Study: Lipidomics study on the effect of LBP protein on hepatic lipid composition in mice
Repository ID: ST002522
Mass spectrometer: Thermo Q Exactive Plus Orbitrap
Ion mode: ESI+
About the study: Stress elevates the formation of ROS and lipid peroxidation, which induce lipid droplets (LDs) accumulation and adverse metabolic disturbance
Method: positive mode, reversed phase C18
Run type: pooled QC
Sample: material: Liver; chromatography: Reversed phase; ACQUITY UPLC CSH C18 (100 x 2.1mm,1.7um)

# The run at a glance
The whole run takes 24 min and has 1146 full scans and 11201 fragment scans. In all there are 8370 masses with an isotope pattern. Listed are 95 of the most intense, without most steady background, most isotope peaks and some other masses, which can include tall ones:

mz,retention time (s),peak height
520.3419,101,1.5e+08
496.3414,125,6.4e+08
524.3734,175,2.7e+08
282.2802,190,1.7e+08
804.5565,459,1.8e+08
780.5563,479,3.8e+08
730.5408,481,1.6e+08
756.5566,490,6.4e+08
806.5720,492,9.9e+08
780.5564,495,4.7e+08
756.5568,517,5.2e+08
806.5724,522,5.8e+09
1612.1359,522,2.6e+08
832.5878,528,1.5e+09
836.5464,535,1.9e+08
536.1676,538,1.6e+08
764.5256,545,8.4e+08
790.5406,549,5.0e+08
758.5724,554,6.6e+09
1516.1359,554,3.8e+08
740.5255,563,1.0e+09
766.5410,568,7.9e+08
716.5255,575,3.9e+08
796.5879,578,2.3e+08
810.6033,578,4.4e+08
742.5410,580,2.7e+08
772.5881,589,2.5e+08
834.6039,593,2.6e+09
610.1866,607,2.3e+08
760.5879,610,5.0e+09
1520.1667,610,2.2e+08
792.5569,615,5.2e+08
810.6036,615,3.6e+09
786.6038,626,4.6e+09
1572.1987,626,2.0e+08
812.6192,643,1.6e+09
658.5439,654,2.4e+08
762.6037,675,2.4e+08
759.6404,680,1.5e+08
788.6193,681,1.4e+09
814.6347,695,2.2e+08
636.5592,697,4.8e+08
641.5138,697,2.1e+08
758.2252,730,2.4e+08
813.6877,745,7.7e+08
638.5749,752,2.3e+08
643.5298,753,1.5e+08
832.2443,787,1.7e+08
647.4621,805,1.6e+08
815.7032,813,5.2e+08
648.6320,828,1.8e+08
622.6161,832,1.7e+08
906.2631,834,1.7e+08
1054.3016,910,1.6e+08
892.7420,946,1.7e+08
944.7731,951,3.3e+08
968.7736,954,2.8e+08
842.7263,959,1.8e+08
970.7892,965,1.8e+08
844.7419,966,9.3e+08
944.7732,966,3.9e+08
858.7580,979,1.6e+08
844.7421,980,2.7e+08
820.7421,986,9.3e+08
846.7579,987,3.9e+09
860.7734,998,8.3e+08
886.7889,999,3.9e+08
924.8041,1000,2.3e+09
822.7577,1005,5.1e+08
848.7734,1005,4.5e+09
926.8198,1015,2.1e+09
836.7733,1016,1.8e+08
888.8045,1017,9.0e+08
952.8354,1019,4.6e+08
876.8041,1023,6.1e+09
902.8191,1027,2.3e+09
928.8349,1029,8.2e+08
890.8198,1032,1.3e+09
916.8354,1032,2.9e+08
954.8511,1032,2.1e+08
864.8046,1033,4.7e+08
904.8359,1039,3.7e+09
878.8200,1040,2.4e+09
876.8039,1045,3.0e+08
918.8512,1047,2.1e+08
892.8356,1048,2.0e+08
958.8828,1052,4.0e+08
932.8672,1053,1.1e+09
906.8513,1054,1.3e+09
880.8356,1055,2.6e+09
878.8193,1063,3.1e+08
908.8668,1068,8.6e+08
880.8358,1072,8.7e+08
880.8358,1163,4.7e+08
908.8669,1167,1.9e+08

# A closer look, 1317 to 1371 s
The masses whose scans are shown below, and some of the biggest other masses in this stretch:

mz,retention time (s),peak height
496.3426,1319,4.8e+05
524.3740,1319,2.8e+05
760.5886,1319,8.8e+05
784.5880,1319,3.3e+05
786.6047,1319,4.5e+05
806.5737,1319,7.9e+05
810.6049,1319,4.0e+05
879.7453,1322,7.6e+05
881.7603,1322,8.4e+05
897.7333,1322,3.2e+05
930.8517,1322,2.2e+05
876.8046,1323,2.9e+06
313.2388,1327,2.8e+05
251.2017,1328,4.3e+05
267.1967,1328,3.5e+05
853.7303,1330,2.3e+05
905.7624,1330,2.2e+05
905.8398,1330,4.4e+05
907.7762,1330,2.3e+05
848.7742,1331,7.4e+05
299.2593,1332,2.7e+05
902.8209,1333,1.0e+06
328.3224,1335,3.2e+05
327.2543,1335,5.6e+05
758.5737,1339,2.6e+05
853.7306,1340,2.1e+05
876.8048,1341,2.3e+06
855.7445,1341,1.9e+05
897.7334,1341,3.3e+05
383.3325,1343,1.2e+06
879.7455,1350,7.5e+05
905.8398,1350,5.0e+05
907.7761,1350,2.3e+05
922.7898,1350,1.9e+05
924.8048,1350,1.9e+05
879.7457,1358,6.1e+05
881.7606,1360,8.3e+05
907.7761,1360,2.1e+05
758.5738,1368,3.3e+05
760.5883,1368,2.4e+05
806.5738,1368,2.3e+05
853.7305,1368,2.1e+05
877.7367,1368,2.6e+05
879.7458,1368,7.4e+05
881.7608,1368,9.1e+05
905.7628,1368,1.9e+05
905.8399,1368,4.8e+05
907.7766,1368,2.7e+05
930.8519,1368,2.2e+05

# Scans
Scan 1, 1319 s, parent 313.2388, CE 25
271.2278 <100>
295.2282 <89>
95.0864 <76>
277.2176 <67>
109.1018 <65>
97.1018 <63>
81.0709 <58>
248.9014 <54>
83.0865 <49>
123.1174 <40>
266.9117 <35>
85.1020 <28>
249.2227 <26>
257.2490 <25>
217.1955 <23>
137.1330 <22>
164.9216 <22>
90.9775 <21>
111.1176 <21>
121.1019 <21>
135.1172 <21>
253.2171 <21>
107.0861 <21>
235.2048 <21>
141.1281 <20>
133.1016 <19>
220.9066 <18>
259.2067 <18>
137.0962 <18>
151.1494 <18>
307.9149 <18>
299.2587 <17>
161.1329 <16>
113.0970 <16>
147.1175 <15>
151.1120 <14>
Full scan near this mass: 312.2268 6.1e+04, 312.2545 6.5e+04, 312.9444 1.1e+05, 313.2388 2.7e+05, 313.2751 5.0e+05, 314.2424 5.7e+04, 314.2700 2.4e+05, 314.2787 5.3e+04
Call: Composition C18H33O4+; not identified further. Confidence 0.98.
Assigned peaks: 81.0709: C6H9+; 83.0865: C6H11+; 85.1020: C6H13+; 95.0864: C7H11+; 97.1018: C7H13+; 107.0861: C8H11+; 109.1018: C8H13+; 111.1176: C8H15+; 113.0970: C7H13O+; 121.1019: C9H13+ (C9H20O4 lost); 123.1174: C9H15+ (C9H18O4 lost); 133.1016: C10H13+; 135.1172: C10H15+ (C8H18O4 lost); 137.1330: C10H17+ (C8H16O4 lost); 141.1281: C9H17O+ (C9H16O3 lost); 147.1175: C11H15+; 151.1120: C10H15O+ (C8H18O3 lost); 151.1494: C11H19+ (C7H14O4 lost); 161.1329: C12H17+; 249.2227: C17H29O+ (CH2O2 + H2O lost); 257.2490: C16H33O2+ (C2O2 lost); 259.2067: C18H27O+ (3 H2O lost); 271.2278: C16H31O3+ (C2H2O lost); 277.2176: C18H29O2+ (2 H2O lost); 295.2282: C18H31O3+ (H2O lost)

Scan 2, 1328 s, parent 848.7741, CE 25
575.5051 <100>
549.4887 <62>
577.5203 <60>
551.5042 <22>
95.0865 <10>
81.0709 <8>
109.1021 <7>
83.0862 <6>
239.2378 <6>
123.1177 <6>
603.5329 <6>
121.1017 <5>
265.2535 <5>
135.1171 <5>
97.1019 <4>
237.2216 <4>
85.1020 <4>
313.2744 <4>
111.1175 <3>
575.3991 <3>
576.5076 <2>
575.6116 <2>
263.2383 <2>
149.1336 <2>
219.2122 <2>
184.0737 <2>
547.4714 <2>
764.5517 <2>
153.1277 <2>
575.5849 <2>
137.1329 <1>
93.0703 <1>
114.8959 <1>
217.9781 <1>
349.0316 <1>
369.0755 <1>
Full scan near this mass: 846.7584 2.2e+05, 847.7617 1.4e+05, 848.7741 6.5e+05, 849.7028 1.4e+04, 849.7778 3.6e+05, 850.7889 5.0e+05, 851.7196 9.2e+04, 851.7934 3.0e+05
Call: Level 3: TG 50:2 | C53H98O6 | [M+NH4]+.
Assigned peaks: 81.0709: C6H9+; 83.0862: C6H11+; 85.1020: C6H13+; 95.0865: C7H11+; 97.1019: C7H13+; 109.1021: C8H13+; 121.1017: C9H13+; 123.1177: C9H15+; 135.1171: C10H15+

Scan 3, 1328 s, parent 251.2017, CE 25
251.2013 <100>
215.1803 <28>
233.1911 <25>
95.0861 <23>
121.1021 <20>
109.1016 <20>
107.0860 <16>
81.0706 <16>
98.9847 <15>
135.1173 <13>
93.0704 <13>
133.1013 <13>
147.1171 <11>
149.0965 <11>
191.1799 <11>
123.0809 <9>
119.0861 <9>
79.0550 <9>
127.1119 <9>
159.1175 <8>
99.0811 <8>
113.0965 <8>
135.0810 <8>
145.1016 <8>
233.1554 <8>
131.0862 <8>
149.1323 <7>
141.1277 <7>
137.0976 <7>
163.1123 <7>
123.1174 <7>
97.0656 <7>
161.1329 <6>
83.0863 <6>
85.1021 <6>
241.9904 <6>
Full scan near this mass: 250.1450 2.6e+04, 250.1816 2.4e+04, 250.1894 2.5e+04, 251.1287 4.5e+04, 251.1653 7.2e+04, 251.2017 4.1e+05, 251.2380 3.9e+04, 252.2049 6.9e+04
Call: Composition C16H27O2+; not identified further. Confidence 1.00.
Assigned peaks: 79.0550: C6H7+ (C10H20O2 lost); 81.0706: C6H9+ (C10H18O2 lost); 83.0863: C6H11+ (C10H16O2 lost); 85.1021: C6H13+ (C10H14O2 lost); 93.0704: C7H9+ (C9H18O2 lost); 95.0861: C7H11+ (C9H16O2 lost); 97.0656: C6H9O+ (C10H18O lost); 99.0811: C6H11O+ (C10H16O lost); 107.0860: C8H11+ (C8H16O2 lost); 109.1016: C8H13+ (C8H14O2 lost); 113.0965: C7H13O+ (C9H14O lost); 119.0861: C9H11+ (C7H16O2 lost); 121.1021: C9H13+ (C7H14O2 lost); 123.0809: C8H11O+ (C8H16O lost); 123.1174: C9H15+ (C7H12O2 lost); 127.1119: C8H15O+ (C8H12O lost); 131.0862: C10H11+; 133.1013: C10H13+ (C6H14O2 lost); 135.0810: C9H11O+ (C7H16O lost); 135.1173: C10H15+ (C6H12O2 lost); 137.0976: C9H13O+ (C7H14O lost); 141.1277: C9H17O+ (C7H10O lost); 147.1171: C11H15+ (C5H12O2 lost); 149.0965: C10H13O+ (C6H14O lost); 161.1329: C12H17+ (C4H10O2 lost); 163.1123: C11H15O+ (C5H12O lost); 215.1803: C16H23+ (2 H2O lost); 233.1911: C16H25O+ (H2O lost); 251.2013: C16H27O2+ precursor

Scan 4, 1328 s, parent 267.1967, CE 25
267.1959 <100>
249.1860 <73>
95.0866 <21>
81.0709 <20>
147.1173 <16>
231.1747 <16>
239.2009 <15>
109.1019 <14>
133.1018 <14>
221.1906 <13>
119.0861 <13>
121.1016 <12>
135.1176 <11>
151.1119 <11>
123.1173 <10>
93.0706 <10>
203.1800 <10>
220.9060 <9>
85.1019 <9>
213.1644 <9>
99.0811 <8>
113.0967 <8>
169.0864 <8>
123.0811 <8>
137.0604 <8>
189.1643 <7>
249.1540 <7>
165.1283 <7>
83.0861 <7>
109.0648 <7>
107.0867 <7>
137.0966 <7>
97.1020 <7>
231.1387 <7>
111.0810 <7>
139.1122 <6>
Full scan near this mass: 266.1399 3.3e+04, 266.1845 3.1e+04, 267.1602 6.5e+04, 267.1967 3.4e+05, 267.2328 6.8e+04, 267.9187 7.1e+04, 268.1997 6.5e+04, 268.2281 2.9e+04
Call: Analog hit: FA 18:2;O | [M+H]+ | delta -30.0470 | -C2H6. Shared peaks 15, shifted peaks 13. Likely C16H26O3, observed as [M+H]+. The formula is firmer than the structure.
Assigned peaks: 81.0709: C6H9+ (C10H18O3 lost); 83.0861: C6H11+ (C10H16O3 lost); 93.0706: C7H9+ (C9H18O3 lost); 95.0866: C7H11+ (C9H16O3 lost); 97.1020: C7H13+ (C9H14O3 lost); 99.0811: C6H11O+ (C10H16O2 lost); 107.0867: C8H11+ (C8H16O3 lost); 109.0648: C7H9O+ (C9H18O2 lost); 109.1019: C8H13+ (C8H14O3 lost); 111.0810: C7H11O+ (C9H16O2 lost); 119.0861: C9H11+ (C7H16O3 lost); 121.1016: C9H13+ (C7H14O3 lost); 123.0811: C8H11O+ (C8H16O2 lost); 123.1173: C9H15+ (C7H12O3 lost); 133.1018: C10H13+ (C6H14O3 lost); 135.1176: C10H15+ (C6H12O3 lost); 137.0966: C9H13O+ (C7H14O2 lost); 139.1122: C9H15O+ (C7H12O2 lost); 147.1173: C11H15+ (C5H12O3 lost); 165.1283: C11H17O+ (C5H10O2 lost); 249.1860: C16H25O2+ (H2O lost); 267.1959: C16H27O3+ precursor

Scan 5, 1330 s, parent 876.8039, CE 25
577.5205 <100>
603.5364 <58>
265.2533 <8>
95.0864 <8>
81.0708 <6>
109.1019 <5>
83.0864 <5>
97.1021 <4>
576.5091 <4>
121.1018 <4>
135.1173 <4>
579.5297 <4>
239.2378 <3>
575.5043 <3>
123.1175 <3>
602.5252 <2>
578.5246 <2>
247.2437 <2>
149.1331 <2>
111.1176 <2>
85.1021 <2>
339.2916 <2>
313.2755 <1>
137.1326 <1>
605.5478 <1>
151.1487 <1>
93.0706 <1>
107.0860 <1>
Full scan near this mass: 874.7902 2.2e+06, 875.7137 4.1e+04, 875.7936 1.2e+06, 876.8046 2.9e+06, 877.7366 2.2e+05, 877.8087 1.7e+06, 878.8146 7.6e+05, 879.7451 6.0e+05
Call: Lipid: TG 52:2 (C55H102O6, [M+NH4]+).
Assigned peaks: 81.0708: C6H9+; 83.0864: C6H11+; 95.0864: C7H11+; 97.1021: C7H13+; 109.1019: C8H13+

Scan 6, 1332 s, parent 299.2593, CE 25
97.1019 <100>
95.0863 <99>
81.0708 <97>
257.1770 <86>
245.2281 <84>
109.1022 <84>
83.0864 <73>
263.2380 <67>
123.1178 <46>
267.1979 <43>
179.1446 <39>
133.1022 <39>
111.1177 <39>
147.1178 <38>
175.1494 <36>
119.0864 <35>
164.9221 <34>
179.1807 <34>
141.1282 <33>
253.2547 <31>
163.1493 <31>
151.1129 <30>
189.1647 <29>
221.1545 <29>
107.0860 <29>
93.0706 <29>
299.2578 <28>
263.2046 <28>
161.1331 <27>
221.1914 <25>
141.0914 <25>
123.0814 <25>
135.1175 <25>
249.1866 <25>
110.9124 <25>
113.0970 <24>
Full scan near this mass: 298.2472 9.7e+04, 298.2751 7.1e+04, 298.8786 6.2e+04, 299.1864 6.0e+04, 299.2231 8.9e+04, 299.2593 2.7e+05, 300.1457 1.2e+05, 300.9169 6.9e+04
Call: Composition C18H35O3+; not identified further. Confidence 1.00.
Assigned peaks: 81.0708: C6H9+; 83.0864: C6H11+; 93.0706: C7H9+; 95.0863: C7H11+; 97.1019: C7H13+; 107.0860: C8H11+; 109.1022: C8H13+ (C10H22O3 lost); 111.1177: C8H15+ (C10H20O3 lost); 113.0970: C7H13O+ (C11H22O2 lost); 119.0864: C9H11+; 123.0814: C8H11O+; 123.1178: C9H15+ (C9H20O3 lost); 133.1022: C10H13+; 135.1175: C10H15+; 141.0914: C8H13O2+ (C10H22O lost); 141.1282: C9H17O+ (C9H18O2 lost); 147.1178: C11H15+; 151.1129: C10H15O+; 161.1331: C12H17+; 163.1493: C12H19+; 179.1807: C13H23+ (C5H12O3 lost); 221.1914: C15H25O+; 245.2281: C18H29+ (3 H2O lost); 253.2547: C17H33O+ (CH2O2 lost); 263.2380: C18H31O+ (2 H2O lost); 299.2578: C18H35O3+ precursor

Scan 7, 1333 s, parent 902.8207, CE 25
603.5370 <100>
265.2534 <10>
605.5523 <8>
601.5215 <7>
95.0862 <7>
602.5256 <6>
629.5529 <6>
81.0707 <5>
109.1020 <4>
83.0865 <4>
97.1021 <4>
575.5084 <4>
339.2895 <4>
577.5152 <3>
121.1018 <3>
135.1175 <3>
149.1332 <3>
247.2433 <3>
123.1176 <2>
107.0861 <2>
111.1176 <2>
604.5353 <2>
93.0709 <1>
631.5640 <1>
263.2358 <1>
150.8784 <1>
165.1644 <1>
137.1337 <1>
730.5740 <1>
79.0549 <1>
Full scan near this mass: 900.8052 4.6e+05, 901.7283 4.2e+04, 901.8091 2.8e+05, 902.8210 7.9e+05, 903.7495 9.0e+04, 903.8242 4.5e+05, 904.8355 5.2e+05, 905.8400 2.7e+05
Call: [M+NH4]+ of TG 54:3, C57H104O6 (rule-based lipid annotation).
Assigned peaks: 81.0707: C6H9+; 95.0862: C7H11+; 109.1020: C8H13+; 601.5215: C39H69O4+; 603.5370: C39H71O4+; 629.5529: C41H73O4+

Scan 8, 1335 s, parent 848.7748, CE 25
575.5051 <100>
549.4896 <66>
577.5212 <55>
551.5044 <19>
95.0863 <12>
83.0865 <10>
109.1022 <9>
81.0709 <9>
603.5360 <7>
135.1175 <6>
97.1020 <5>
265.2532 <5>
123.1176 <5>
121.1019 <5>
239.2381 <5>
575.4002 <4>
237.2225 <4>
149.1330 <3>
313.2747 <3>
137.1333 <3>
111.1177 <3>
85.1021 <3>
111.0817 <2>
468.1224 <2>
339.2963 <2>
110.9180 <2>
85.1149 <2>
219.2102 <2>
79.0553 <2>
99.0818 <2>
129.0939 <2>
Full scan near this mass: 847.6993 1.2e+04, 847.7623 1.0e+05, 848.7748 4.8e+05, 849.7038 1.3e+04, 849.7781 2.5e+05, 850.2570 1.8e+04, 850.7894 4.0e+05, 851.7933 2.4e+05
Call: [M+NH4]+ of TG 50:2, C53H98O6 (rule-based lipid annotation).
Assigned peaks: 81.0709: C6H9+; 83.0865: C6H11+; 95.0863: C7H11+; 97.1020: C7H13+; 109.1022: C8H13+; 121.1019: C9H13+; 123.1176: C9H15+; 135.1175: C10H15+; 239.2381: C16H31O+; 577.5212: C37H69O4+

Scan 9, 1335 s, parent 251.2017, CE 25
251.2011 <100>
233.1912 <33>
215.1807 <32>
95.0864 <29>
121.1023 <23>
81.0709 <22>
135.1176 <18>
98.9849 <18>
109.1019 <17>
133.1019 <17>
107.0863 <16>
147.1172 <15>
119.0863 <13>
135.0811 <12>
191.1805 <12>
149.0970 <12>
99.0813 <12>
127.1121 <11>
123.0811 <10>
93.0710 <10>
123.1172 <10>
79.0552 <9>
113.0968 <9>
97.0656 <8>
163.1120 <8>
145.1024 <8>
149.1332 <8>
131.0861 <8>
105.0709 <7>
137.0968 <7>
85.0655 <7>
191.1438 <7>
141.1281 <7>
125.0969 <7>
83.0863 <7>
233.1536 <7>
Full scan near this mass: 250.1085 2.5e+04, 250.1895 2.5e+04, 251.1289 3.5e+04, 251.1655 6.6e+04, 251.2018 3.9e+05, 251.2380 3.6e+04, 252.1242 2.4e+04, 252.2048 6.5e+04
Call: Composition C16H27O2+; not identified further. Confidence 1.00.
Assigned peaks: 79.0552: C6H7+ (C10H20O2 lost); 81.0709: C6H9+ (C10H18O2 lost); 83.0863: C6H11+ (C10H16O2 lost); 85.0655: C5H9O+ (C11H18O lost); 93.0710: C7H9+ (C9H18O2 lost); 95.0864: C7H11+ (C9H16O2 lost); 97.0656: C6H9O+ (C10H18O lost); 99.0813: C6H11O+ (C10H16O lost); 105.0709: C8H9+ (C8H18O2 lost); 107.0863: C8H11+ (C8H16O2 lost); 109.1019: C8H13+ (C8H14O2 lost); 113.0968: C7H13O+ (C9H14O lost); 119.0863: C9H11+ (C7H16O2 lost); 121.1023: C9H13+ (C7H14O2 lost); 123.0811: C8H11O+ (C8H16O lost); 123.1172: C9H15+ (C7H12O2 lost); 125.0969: C8H13O+ (C8H14O lost); 127.1121: C8H15O+ (C8H12O lost); 131.0861: C10H11+; 133.1019: C10H13+ (C6H14O2 lost); 135.0811: C9H11O+ (C7H16O lost); 135.1176: C10H15+ (C6H12O2 lost); 137.0968: C9H13O+ (C7H14O lost); 141.1281: C9H17O+ (C7H10O lost); 147.1172: C11H15+ (C5H12O2 lost); 149.0970: C10H13O+ (C6H14O lost); 149.1332: C11H17+ (C5H10O2 lost); 191.1438: C13H19O+ (C3H8O lost); 191.1805: C14H23+ (C2H4O2 lost); 215.1807: C16H23+ (2 H2O lost); 233.1912: C16H25O+ (H2O lost); 251.2011: C16H27O2+ precursor

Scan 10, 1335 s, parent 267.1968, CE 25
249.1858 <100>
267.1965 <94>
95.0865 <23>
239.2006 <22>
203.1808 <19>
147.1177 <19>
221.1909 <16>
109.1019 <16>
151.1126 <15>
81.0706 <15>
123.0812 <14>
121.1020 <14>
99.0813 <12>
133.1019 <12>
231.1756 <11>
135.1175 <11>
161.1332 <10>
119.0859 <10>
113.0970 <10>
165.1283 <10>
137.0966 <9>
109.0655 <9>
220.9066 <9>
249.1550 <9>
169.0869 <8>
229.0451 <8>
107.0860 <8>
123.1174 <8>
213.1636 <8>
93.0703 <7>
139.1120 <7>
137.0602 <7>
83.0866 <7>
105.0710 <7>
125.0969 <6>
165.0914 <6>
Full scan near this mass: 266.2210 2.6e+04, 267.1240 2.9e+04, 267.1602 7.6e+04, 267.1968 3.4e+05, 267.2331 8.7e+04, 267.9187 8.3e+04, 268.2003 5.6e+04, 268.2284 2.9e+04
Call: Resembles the [M+H]+ spectrum of FA 18:2;O (m/z 297.2424); the precursor differs by -C2H6. 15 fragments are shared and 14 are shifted. That gives C16H26O3 ([M+H]+). The formula is firmer than the structure.
Assigned peaks: 81.0706: C6H9+ (C10H18O3 lost); 83.0866: C6H11+ (C10H16O3 lost); 93.0703: C7H9+ (C9H18O3 lost); 95.0865: C7H11+ (C9H16O3 lost); 99.0813: C6H11O+ (C10H16O2 lost); 105.0710: C8H9+ (C8H18O3 lost); 107.0860: C8H11+ (C8H16O3 lost); 109.0655: C7H9O+ (C9H18O2 lost); 109.1019: C8H13+ (C8H14O3 lost); 119.0859: C9H11+ (C7H16O3 lost); 121.1020: C9H13+ (C7H14O3 lost); 123.0812: C8H11O+ (C8H16O2 lost); 123.1174: C9H15+ (C7H12O3 lost); 133.1019: C10H13+ (C6H14O3 lost); 135.1175: C10H15+ (C6H12O3 lost); 137.0966: C9H13O+ (C7H14O2 lost); 139.1120: C9H15O+ (C7H12O2 lost); 147.1177: C11H15+ (C5H12O3 lost); 151.1126: C10H15O+ (C6H12O2 lost); 161.1332: C12H17+ (C4H10O3 lost); 165.0914: C10H13O2+ (C6H14O lost); 165.1283: C11H17O+ (C5H10O2 lost); 203.1808: C15H23+ (CH2O2 + H2O lost); 221.1909: C15H25O+ (CH2O2 lost); 231.1756: C16H23O+ (2 H2O lost); 249.1858: C16H25O2+ (H2O lost); 267.1965: C16H27O3+ precursor

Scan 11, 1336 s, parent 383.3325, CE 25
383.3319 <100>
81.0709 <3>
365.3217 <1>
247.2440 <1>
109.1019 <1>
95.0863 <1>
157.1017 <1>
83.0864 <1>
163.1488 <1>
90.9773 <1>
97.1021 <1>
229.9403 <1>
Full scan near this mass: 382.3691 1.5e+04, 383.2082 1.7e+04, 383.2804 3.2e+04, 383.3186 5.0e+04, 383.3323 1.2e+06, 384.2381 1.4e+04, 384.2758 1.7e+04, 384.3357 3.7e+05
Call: Composition C27H43O+; not identified further. Confidence 1.00. Class: Steroids and steroid derivatives.
Assigned peaks: 81.0709: C6H9+; 83.0864: C6H11+; 95.0863: C7H11+; 97.1021: C7H13+; 109.1019: C8H13+; 157.1017: C12H13+; 163.1488: C12H19+; 247.2440: C18H31+ (C9H12O lost); 365.3217: C27H41+ (H2O lost); 383.3319: C27H43O+ precursor

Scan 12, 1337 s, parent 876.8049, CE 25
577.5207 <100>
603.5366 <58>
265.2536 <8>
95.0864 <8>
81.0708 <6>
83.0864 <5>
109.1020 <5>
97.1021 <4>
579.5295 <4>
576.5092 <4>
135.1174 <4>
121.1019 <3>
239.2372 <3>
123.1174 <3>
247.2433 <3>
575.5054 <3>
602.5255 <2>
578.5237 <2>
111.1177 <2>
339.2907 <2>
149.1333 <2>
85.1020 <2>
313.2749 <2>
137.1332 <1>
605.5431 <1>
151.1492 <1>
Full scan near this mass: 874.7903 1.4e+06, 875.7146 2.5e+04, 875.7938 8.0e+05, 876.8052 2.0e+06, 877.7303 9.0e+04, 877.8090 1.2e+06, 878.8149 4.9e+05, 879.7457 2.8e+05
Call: triacylglycerol; TG 52:2; C55H102O6; [M+NH4]+.
Assigned peaks: 81.0708: C6H9+; 83.0864: C6H11+; 95.0864: C7H11+; 97.1021: C7H13+; 109.1020: C8H13+; 265.2536: C18H33O+

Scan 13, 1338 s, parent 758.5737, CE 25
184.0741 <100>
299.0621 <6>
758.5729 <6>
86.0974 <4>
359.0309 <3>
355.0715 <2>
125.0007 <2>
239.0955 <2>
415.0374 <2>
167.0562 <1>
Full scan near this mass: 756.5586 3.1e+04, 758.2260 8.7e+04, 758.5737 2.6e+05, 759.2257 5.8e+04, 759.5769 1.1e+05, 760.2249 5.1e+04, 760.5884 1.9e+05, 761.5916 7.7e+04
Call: phosphatidylcholine; PC 34:2; C42H80NO8P; [M+H]+.
Assigned peaks: 86.0974: C5H12N+; 184.0741: C5H15NO4P+; 758.5729: C42H81NO8P+ precursor

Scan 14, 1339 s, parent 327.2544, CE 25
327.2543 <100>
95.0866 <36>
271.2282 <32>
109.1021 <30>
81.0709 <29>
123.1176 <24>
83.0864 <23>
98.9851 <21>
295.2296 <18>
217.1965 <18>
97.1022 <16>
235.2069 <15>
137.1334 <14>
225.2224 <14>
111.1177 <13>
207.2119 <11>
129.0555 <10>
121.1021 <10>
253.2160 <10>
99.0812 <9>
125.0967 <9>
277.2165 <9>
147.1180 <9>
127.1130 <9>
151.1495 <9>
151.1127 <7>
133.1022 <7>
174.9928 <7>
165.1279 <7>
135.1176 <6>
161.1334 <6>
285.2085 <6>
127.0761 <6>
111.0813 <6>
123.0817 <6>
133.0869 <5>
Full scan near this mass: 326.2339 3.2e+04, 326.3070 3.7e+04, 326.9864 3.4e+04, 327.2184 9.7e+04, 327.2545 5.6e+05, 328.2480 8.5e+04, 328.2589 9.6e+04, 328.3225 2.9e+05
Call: Composition C19H35O4+; not identified further. Confidence 0.97.
Assigned peaks: 81.0709: C6H9+; 83.0864: C6H11+; 95.0866: C7H11+; 97.1022: C7H13+; 99.0812: C6H11O+; 109.1021: C8H13+; 111.0813: C7H11O+; 111.1177: C8H15+; 121.1021: C9H13+; 123.0817: C8H11O+; 123.1176: C9H15+; 125.0967: C8H13O+; 127.0761: C7H11O2+; 127.1130: C8H15O+; 129.0555: C6H9O3+ (C13H26O lost); 133.1022: C10H13+; 135.1176: C10H15+ (C9H20O4 lost); 137.1334: C10H17+ (C9H18O4 lost); 147.1180: C11H15+; 151.1127: C10H15O+ (C9H20O3 lost); 151.1495: C11H19+ (C8H16O4 lost); 161.1334: C12H17+; 165.1279: C11H17O+ (C8H18O3 lost); 207.2119: C15H27+ (C4H8O4 lost); 217.1965: C16H25+; 225.2224: C15H29O+ (C4H6O3 lost); 235.2069: C16H27O+ (C3H8O3 lost); 271.2282: C16H31O3+ (C3H4O lost); 285.2085: C16H29O4+ (C3H6 lost); 295.2296: C18H31O3+ (CH4O lost); 327.2543: C19H35O4+ precursor

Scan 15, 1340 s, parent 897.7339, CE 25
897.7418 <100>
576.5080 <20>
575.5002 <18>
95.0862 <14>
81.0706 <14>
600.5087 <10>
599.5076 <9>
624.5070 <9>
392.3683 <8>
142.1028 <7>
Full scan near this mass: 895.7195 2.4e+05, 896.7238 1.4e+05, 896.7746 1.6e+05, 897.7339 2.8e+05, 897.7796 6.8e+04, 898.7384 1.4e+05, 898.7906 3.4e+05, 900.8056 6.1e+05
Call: Ion formula probably C55H102KO6+.
Assigned peaks: 81.0706: C6H9+; 95.0862: C7H11+; 575.5002: C39H68K+; 576.5080: C39H69K+•; 599.5076: C39H67O4+; 897.7418: C55H102KO6+ precursor

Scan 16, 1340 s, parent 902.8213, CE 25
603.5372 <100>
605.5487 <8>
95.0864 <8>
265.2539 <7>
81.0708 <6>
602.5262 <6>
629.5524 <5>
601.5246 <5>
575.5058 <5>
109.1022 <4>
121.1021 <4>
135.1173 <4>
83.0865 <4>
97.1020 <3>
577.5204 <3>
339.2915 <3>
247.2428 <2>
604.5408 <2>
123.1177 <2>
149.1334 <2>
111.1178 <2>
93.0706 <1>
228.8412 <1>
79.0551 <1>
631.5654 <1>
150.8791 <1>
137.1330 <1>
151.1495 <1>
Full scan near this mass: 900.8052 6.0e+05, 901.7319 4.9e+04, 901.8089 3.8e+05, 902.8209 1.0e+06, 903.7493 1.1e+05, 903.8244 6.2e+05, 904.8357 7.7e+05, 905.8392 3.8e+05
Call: Lipid: TG 54:3 (C57H104O6, [M+NH4]+).
Assigned peaks: 81.0708: C6H9+; 95.0864: C7H11+; 109.1022: C8H13+; 265.2539: C18H33O+; 575.5058: C37H67O4+; 601.5246: C39H69O4+; 603.5372: C39H71O4+

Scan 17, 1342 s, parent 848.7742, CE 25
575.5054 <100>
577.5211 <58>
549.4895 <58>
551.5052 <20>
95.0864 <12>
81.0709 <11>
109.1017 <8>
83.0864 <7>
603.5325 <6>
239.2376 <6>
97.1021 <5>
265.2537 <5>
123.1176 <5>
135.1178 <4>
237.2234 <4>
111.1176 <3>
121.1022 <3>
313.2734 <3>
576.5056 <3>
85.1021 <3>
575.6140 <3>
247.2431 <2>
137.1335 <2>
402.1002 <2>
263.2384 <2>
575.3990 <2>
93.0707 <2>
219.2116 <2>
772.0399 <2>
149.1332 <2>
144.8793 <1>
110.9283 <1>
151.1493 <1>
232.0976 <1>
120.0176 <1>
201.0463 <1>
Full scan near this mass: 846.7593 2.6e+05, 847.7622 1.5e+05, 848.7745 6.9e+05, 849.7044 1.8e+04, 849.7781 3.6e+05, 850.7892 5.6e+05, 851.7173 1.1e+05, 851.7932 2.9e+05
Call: Lipid: TG 50:2 (C53H98O6, [M+NH4]+).
Assigned peaks: 81.0709: C6H9+; 83.0864: C6H11+; 95.0864: C7H11+; 97.1021: C7H13+; 109.1017: C8H13+; 123.1176: C9H15+; 135.1178: C10H15+; 265.2537: C18H33O+

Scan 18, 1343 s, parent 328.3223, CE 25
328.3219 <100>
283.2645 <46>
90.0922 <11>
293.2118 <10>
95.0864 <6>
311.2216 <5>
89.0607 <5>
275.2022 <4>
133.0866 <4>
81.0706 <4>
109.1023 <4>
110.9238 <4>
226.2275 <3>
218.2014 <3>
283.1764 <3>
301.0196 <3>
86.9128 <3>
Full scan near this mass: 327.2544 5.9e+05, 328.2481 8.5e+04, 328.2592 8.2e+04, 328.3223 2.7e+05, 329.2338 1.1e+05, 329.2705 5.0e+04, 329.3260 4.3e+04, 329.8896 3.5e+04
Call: Composition C20H42NO2+; not identified further. Confidence 0.99.
Chance of each structure for C20H41NO2 [M+H]+: 2-(dimethylamino)ethyl hexadecanoate, CCCCCCCCCCCCCCCC(=O)OCCN(C)C (0.25); 1-(dimethylamino)ethyl hexadecanoate, CCCCCCCCCCCCCCCC(=O)OC(C)N(C)C (0.07); N-ethyl-N-(2-hydroxyethyl)hexadecanamide, CCCCCCCCCCCCCCCC(=O)N(CC)CCO (0.06); none of these (0.62)
Assigned peaks: 81.0706: C6H9+; 90.0922: C4H12NO+; 95.0864: C7H11+; 109.1023: C8H13+; 283.2645: C18H35O2+ (C2H7N lost); 328.3219: C20H42NO2+ precursor

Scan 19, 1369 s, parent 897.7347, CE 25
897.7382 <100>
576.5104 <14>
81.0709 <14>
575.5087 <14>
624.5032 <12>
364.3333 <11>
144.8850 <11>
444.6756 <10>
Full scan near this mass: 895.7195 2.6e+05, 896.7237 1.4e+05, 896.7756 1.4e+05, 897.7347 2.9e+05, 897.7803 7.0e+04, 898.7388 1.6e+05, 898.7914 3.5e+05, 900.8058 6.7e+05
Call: Composition C55H102KO6+; not identified further. Another ion of the same compound would help confirm this.

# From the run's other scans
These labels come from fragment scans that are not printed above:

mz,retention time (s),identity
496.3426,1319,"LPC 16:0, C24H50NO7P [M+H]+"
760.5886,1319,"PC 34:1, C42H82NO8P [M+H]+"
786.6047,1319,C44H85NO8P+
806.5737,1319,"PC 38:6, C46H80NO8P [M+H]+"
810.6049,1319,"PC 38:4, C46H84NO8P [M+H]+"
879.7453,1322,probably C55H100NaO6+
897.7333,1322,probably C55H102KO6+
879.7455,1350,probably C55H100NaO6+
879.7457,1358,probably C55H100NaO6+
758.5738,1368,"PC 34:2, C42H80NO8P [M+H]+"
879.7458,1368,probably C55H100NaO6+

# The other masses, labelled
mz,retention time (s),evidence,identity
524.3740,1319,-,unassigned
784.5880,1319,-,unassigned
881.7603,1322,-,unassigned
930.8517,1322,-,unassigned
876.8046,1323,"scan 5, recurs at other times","TG 52:2, C55H102O6 [M+NH4]+ (perhaps background, or a peak's tail)"
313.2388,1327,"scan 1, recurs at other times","C18H33O4+ (perhaps background, or a peak's tail)"
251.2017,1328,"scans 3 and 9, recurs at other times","C16H27O2+ (perhaps background, or a peak's tail)"
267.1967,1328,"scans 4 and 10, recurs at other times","probably C16H26O3 [M+H]+ (perhaps background, or a peak's tail)"
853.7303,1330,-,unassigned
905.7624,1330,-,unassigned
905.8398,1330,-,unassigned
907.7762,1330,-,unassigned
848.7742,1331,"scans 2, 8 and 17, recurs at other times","TG 50:2, C53H98O6 [M+NH4]+ (perhaps background, or a peak's tail)"
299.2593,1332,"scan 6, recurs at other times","C18H35O3+ (perhaps background, or a peak's tail)"
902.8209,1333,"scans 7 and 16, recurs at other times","TG 54:3, C57H104O6 [M+NH4]+ (perhaps background, or a peak's tail)"
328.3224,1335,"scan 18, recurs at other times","C20H42NO2+ (perhaps background, or a peak's tail)"
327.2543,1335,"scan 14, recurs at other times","C19H35O4+ (perhaps background, or a peak's tail)"
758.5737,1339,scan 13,"PC 34:2, C42H80NO8P [M+H]+"
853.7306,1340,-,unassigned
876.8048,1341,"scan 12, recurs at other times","TG 52:2, C55H102O6 [M+NH4]+ (perhaps background, or a peak's tail)"
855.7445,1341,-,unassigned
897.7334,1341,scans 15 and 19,tentatively C55H102KO6+
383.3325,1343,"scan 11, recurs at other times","C27H43O+ (perhaps background, or a peak's tail)"
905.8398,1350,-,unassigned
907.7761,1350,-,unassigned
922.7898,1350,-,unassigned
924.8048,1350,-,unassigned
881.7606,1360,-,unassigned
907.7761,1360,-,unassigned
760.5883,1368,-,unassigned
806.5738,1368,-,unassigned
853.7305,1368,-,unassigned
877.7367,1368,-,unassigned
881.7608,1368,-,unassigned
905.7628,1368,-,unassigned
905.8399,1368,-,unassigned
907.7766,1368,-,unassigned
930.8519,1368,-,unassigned